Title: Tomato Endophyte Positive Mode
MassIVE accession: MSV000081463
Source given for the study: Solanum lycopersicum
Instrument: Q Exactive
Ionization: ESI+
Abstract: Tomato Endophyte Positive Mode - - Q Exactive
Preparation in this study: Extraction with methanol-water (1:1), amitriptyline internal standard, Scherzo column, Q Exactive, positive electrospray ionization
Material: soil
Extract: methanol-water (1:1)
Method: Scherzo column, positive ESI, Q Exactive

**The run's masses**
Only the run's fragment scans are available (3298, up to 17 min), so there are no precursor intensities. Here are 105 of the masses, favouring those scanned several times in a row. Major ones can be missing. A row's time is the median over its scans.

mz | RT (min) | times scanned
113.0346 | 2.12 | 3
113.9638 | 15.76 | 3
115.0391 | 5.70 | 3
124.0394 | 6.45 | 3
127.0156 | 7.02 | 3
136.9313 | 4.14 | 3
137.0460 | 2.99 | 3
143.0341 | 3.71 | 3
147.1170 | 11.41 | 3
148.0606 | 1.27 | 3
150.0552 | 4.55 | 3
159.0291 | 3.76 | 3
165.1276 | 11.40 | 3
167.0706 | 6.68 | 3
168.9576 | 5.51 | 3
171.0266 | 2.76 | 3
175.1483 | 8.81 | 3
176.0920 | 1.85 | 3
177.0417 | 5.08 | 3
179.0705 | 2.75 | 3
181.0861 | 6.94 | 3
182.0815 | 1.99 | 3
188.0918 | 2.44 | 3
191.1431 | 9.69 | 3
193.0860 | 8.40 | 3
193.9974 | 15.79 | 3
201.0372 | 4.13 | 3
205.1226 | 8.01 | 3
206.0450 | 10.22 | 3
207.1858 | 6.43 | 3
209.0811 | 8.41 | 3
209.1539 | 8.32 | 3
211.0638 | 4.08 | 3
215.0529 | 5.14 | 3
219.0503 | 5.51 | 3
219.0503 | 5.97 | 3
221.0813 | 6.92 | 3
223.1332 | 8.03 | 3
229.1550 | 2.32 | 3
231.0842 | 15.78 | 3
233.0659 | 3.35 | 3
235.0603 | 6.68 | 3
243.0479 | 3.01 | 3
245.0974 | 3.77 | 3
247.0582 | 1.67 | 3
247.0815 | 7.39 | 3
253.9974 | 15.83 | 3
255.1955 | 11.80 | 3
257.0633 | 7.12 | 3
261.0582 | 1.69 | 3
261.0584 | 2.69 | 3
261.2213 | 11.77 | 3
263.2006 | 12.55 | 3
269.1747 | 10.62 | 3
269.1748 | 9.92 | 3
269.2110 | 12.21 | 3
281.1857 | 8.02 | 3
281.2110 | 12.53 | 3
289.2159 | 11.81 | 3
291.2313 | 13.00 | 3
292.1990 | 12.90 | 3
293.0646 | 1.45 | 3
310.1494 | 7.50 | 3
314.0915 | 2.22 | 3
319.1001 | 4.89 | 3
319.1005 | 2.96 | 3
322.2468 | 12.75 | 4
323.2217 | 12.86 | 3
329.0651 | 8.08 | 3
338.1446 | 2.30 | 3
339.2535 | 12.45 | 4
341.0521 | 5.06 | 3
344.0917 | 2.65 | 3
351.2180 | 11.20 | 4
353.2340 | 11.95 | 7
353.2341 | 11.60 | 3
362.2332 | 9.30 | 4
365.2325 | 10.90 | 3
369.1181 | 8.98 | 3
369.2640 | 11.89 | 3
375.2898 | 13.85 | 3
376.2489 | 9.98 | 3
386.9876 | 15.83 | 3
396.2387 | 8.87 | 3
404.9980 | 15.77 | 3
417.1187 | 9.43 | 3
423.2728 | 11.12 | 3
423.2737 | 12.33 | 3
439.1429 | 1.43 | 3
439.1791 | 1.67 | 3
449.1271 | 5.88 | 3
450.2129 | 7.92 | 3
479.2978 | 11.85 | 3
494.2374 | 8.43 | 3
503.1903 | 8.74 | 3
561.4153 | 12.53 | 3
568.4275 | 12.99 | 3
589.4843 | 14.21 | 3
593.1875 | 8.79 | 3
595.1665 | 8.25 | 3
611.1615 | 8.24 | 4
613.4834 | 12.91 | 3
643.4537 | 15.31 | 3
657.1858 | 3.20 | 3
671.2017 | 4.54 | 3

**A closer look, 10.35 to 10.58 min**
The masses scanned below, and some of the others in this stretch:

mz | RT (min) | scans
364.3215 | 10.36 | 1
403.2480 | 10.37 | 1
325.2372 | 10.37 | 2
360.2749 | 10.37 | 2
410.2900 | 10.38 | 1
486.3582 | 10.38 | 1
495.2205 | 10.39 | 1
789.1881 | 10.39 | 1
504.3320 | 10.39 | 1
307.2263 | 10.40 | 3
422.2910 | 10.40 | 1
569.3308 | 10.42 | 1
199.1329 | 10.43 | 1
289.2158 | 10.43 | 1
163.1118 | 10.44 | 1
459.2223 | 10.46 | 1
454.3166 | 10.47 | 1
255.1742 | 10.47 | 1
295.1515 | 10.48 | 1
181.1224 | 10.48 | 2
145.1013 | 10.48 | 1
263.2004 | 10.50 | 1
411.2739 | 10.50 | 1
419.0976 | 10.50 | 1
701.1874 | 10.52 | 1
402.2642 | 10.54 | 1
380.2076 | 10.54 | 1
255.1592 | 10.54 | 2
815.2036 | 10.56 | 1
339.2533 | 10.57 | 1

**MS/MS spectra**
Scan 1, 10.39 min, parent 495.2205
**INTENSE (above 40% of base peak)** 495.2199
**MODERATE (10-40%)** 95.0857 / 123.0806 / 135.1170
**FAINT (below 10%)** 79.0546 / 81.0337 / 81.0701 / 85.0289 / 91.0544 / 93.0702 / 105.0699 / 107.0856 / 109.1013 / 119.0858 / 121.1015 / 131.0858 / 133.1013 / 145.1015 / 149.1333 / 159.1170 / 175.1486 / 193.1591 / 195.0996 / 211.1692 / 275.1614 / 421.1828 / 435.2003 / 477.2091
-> Neutral losses: H2O to 477.2091, C2H4O2 to 435.2003. Small ions: 135.1170 C10H15+, 123.0806 C8H11O+, 109.1013 C8H13+, 95.0857 C7H11+, 81.0701 C6H9+. Tentative formulas, best first: C23H36NaO10+ 0.72; C20H35N2O12+ 0.13. The first would be C23H36O10 as [M+Na]+.

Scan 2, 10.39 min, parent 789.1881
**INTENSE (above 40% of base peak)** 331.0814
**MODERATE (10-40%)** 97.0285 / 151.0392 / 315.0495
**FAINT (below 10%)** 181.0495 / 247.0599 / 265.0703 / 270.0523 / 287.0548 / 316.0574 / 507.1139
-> Ion C36H37O20+, likely [M+H]+ of C36H36O20; structure open.

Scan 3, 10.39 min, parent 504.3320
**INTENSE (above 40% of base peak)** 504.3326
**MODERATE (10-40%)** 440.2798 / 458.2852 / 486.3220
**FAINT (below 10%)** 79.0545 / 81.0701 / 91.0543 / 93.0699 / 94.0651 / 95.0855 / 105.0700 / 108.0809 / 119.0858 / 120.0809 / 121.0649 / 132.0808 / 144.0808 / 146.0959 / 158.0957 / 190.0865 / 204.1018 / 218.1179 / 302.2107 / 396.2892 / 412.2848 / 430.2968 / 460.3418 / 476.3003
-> Composition C29H46NO6+; not identified further.

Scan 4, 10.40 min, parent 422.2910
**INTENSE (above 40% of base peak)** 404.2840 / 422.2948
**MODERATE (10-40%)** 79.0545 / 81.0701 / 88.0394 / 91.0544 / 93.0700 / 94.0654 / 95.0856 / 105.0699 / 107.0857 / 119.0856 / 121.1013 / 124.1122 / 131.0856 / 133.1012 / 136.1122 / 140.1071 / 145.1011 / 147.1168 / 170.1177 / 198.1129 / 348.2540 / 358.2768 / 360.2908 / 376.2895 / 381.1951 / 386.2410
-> Small ions: 124.1122 C8H14N+, 105.0699 C8H9+, 93.0700 C7H9+, 88.0394 C3H6NO2+, 81.0701 C6H9+.

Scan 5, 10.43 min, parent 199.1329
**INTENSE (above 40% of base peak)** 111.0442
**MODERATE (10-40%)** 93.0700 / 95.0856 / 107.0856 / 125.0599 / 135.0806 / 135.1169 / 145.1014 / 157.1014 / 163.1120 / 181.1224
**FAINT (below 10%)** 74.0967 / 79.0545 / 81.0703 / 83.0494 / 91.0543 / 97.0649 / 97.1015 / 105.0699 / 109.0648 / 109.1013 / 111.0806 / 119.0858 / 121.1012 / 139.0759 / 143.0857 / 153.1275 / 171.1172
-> Composition C11H19O3+; not identified further.

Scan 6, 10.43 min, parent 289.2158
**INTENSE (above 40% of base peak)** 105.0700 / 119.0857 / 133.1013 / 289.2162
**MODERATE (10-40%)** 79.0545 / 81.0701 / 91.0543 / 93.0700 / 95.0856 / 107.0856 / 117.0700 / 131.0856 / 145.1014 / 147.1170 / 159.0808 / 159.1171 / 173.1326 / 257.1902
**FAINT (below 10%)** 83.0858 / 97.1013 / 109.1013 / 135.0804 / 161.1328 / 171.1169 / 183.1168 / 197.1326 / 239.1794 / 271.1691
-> Composition C19H29O2+; not identified further.

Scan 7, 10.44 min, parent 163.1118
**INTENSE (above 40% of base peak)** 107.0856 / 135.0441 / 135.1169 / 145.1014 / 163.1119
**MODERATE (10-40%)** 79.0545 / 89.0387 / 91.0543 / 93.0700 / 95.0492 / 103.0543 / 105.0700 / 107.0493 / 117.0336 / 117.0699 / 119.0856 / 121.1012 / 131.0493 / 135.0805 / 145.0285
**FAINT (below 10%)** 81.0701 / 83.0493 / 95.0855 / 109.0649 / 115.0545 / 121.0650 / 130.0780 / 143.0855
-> Neutral losses: H2O to 145.1014, CO to 135.1169, C2H4 to 135.0805, C2H2O to 121.1012. Composition C11H15O+; not identified further.

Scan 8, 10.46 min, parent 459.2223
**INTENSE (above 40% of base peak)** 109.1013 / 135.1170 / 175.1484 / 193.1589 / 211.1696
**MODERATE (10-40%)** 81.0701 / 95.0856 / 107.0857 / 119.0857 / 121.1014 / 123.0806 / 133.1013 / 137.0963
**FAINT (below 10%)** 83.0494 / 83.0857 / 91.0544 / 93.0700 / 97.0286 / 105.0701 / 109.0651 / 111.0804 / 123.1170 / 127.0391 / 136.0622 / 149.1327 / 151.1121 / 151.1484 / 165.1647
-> Neutral losses: C12H20O10 to 135.1170. [M+H]+ of C22H34O10; a weak lead is CC1=CC(=O)CC(C)(C)C1CCC(C)OC1OC(COC(=O)CC(=O)O)C(O)C(O)C1O or something close to it. Likely class: Fatty Acyls.
Chance of each structure for C22H34O10 [M+H]+:
  CC1=CC(=O)CC(C)(C)C1CCC(C)OC1OC(COC(=O)CC(=O)O)C(O)C(O)C1O, p=0.40
  other, p=0.60

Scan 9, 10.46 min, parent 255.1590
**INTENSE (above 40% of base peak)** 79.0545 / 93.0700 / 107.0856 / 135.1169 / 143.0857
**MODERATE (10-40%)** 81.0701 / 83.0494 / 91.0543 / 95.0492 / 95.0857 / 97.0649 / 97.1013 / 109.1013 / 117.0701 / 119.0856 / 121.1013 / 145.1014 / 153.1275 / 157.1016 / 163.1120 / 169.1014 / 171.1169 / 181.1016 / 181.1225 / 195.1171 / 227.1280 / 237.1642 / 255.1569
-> Neutral losses: C2H4 to 227.1280, C6H10O4 to 109.1013. Ion C14H23O4+, likely [M+H]+ of C14H22O4; structure open.

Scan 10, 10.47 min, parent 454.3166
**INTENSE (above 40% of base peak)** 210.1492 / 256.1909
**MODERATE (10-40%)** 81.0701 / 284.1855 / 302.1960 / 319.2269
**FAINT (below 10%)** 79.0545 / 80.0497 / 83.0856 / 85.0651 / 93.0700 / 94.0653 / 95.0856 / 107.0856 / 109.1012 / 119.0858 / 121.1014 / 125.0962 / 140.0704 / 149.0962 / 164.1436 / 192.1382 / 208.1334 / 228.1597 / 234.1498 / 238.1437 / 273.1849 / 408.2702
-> Composition C25H44NO6+; not identified further.

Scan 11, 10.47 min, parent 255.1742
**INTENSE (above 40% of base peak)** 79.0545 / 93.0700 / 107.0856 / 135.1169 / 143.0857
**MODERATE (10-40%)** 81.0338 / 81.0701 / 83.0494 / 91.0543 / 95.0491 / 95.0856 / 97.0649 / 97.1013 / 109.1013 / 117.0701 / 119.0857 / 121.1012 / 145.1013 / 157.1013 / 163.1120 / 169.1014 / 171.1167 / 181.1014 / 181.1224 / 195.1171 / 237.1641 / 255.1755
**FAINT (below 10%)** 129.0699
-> Composition C18H23O+; not identified further.

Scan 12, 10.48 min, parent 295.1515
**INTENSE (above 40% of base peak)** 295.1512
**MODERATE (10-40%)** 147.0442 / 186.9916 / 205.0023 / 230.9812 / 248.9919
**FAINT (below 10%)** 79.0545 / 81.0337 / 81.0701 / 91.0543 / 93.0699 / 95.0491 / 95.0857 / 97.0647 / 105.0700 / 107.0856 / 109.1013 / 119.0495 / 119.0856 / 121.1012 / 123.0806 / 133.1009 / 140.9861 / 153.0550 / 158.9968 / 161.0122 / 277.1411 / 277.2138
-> Neutral losses: H2O to 277.1411. Composition C14H24NaO5+; not identified further. This ion alone may not settle the call.

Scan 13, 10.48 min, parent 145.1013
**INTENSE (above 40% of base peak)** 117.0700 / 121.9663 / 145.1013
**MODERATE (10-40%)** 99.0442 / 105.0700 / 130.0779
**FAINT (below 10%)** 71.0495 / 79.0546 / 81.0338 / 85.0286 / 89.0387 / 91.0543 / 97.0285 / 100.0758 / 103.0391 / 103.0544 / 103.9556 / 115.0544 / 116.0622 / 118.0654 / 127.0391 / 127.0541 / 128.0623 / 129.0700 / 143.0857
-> Composition C11H13+; not identified further.

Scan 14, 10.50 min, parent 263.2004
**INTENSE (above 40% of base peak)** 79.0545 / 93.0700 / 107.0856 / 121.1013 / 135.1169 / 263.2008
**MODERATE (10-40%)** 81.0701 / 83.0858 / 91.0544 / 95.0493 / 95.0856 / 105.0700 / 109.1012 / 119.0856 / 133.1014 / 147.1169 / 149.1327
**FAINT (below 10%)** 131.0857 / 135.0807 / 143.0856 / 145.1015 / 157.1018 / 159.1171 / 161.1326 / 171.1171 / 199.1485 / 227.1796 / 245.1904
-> Composition C17H27O2+; not identified further.

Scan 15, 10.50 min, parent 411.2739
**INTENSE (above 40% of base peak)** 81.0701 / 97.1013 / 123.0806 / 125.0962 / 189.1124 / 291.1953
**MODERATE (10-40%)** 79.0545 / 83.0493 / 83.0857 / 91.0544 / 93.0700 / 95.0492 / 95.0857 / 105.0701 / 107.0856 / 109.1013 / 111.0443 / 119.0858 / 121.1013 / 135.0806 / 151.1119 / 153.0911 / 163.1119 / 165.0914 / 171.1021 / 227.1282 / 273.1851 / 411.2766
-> Tentative composition C23H39O6+.

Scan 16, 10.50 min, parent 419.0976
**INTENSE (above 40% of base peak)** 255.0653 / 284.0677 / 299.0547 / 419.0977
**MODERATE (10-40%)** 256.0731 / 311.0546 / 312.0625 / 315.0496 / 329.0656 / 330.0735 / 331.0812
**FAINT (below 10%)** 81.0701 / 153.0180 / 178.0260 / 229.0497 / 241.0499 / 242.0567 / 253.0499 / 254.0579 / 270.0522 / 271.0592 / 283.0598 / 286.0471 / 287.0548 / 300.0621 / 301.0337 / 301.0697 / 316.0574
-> Composition C20H19O10+; not identified further.

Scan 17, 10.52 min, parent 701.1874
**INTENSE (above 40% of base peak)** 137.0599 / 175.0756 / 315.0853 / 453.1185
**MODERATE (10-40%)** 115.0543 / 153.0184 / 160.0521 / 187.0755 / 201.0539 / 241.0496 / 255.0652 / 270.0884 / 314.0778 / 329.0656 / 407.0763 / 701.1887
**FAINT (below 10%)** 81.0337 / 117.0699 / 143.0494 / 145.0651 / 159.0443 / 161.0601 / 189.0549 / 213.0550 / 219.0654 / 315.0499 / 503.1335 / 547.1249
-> Ion C37H33O14+, likely [M+H]+ of C37H32O14; structure open.

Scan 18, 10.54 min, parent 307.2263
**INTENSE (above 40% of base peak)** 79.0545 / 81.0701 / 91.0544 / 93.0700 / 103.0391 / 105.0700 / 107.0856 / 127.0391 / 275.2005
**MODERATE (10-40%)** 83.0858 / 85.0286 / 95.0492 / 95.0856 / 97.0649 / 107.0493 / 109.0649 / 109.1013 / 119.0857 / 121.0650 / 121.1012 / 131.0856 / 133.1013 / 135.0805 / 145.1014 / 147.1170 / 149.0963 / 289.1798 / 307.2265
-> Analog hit: FA 18:3;O2 | [M+H-H2O]+ | delta +14.0157 | +CH2. Ion formula C19H31O3+. The formula is firmer than the structure.

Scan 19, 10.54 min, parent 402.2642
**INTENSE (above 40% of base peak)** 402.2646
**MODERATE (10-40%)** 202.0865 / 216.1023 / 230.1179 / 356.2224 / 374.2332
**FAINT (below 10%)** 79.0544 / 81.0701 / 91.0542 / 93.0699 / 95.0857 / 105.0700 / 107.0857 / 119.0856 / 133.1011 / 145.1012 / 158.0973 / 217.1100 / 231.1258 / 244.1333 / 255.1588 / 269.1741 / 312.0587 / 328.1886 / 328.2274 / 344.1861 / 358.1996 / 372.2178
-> Neutral losses: C2H4 to 374.2332, C2H6O to 356.2224. Tentative composition C24H36NO4+.
Chance of each structure:
  Aspochalasin D, CC1=CC2C=C(C)C(C)C3C(CC(C)C)N=C(O)C23C(=O)C=CC(O)C(O)CC1 as [M+H]+, p=0.10
  Resibufogenin, CC12CCC(O)CC1CCC1C2CCC2(C)C(c3ccc(=O)oc3)CC3OC312 as [M+NH4]+, p=0.04
  other, p=0.86

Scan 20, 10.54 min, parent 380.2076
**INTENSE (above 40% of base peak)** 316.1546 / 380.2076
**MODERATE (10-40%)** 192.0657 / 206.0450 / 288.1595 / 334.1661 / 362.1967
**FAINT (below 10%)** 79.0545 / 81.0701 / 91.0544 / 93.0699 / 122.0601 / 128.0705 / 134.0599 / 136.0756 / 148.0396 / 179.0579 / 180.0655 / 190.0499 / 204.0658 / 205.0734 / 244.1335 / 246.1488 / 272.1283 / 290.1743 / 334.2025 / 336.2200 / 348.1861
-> Composition C20H30NO6+; not identified further.

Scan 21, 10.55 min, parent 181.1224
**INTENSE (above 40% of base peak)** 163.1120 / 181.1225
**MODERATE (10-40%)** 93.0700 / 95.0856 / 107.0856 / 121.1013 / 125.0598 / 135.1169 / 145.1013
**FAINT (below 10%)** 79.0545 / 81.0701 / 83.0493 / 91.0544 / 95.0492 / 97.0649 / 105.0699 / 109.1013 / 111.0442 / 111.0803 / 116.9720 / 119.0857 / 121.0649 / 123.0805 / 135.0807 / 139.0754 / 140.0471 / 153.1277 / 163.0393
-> Level 2: Dihydroactinidiolide | C11H16O2 | [M+H]+ | CC1(C)CCCC2(C)OC(=O)C=C12. Compound class: Organoheterocyclic compounds / Benzofurans.

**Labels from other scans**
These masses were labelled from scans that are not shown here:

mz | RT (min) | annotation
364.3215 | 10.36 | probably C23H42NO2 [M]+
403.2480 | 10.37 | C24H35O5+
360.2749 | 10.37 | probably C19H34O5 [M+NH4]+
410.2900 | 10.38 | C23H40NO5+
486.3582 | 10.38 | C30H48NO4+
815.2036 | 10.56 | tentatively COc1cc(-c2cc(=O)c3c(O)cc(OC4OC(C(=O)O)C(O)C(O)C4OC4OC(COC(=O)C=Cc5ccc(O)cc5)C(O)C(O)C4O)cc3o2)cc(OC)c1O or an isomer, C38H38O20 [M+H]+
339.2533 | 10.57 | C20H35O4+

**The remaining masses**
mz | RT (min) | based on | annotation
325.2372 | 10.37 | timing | probably [M+H-H2O]+ of the molecule that gives 360.2749 (C19H34O5)
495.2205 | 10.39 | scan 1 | unknown
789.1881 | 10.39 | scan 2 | probably C36H36O20 [M+H]+
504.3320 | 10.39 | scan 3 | C29H46NO6+
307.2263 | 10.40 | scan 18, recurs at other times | C19H31O3+ (perhaps background, or a peak's tail)
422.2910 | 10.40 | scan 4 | unknown
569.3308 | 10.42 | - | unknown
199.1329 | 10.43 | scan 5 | C11H19O3+
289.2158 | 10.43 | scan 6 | C19H29O2+
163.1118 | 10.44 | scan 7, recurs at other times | C11H15O+ (perhaps background, or a peak's tail)
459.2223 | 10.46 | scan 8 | tentatively CC1=CC(=O)CC(C)(C)C1CCC(C)OC1OC(COC(=O)CC(=O)O)C(O)C(O)C1O or an isomer, C22H34O10 [M+H]+
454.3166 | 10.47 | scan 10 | C25H44NO6+
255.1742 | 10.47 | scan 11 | C18H23O+
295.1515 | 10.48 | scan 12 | probably C14H24NaO5+
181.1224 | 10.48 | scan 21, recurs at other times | putatively Dihydroactinidiolide, C11H16O2 [M+H]+ (perhaps background, or a peak's tail)
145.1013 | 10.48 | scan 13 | C11H13+
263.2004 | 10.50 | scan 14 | C17H27O2+
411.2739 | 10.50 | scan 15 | tentatively C23H39O6+
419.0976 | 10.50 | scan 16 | C20H19O10+
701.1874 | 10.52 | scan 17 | probably C37H32O14 [M+H]+
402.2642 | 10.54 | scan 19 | tentatively C24H36NO4+
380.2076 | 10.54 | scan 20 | C20H30NO6+
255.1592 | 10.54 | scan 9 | probably C14H22O4 [M+H]+

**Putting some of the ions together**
- At 10.37 min, 2 masses probably come from one molecule, C19H34O5: 360.2749 [M+NH4]+ and 325.2372 [M+H-H2O]+.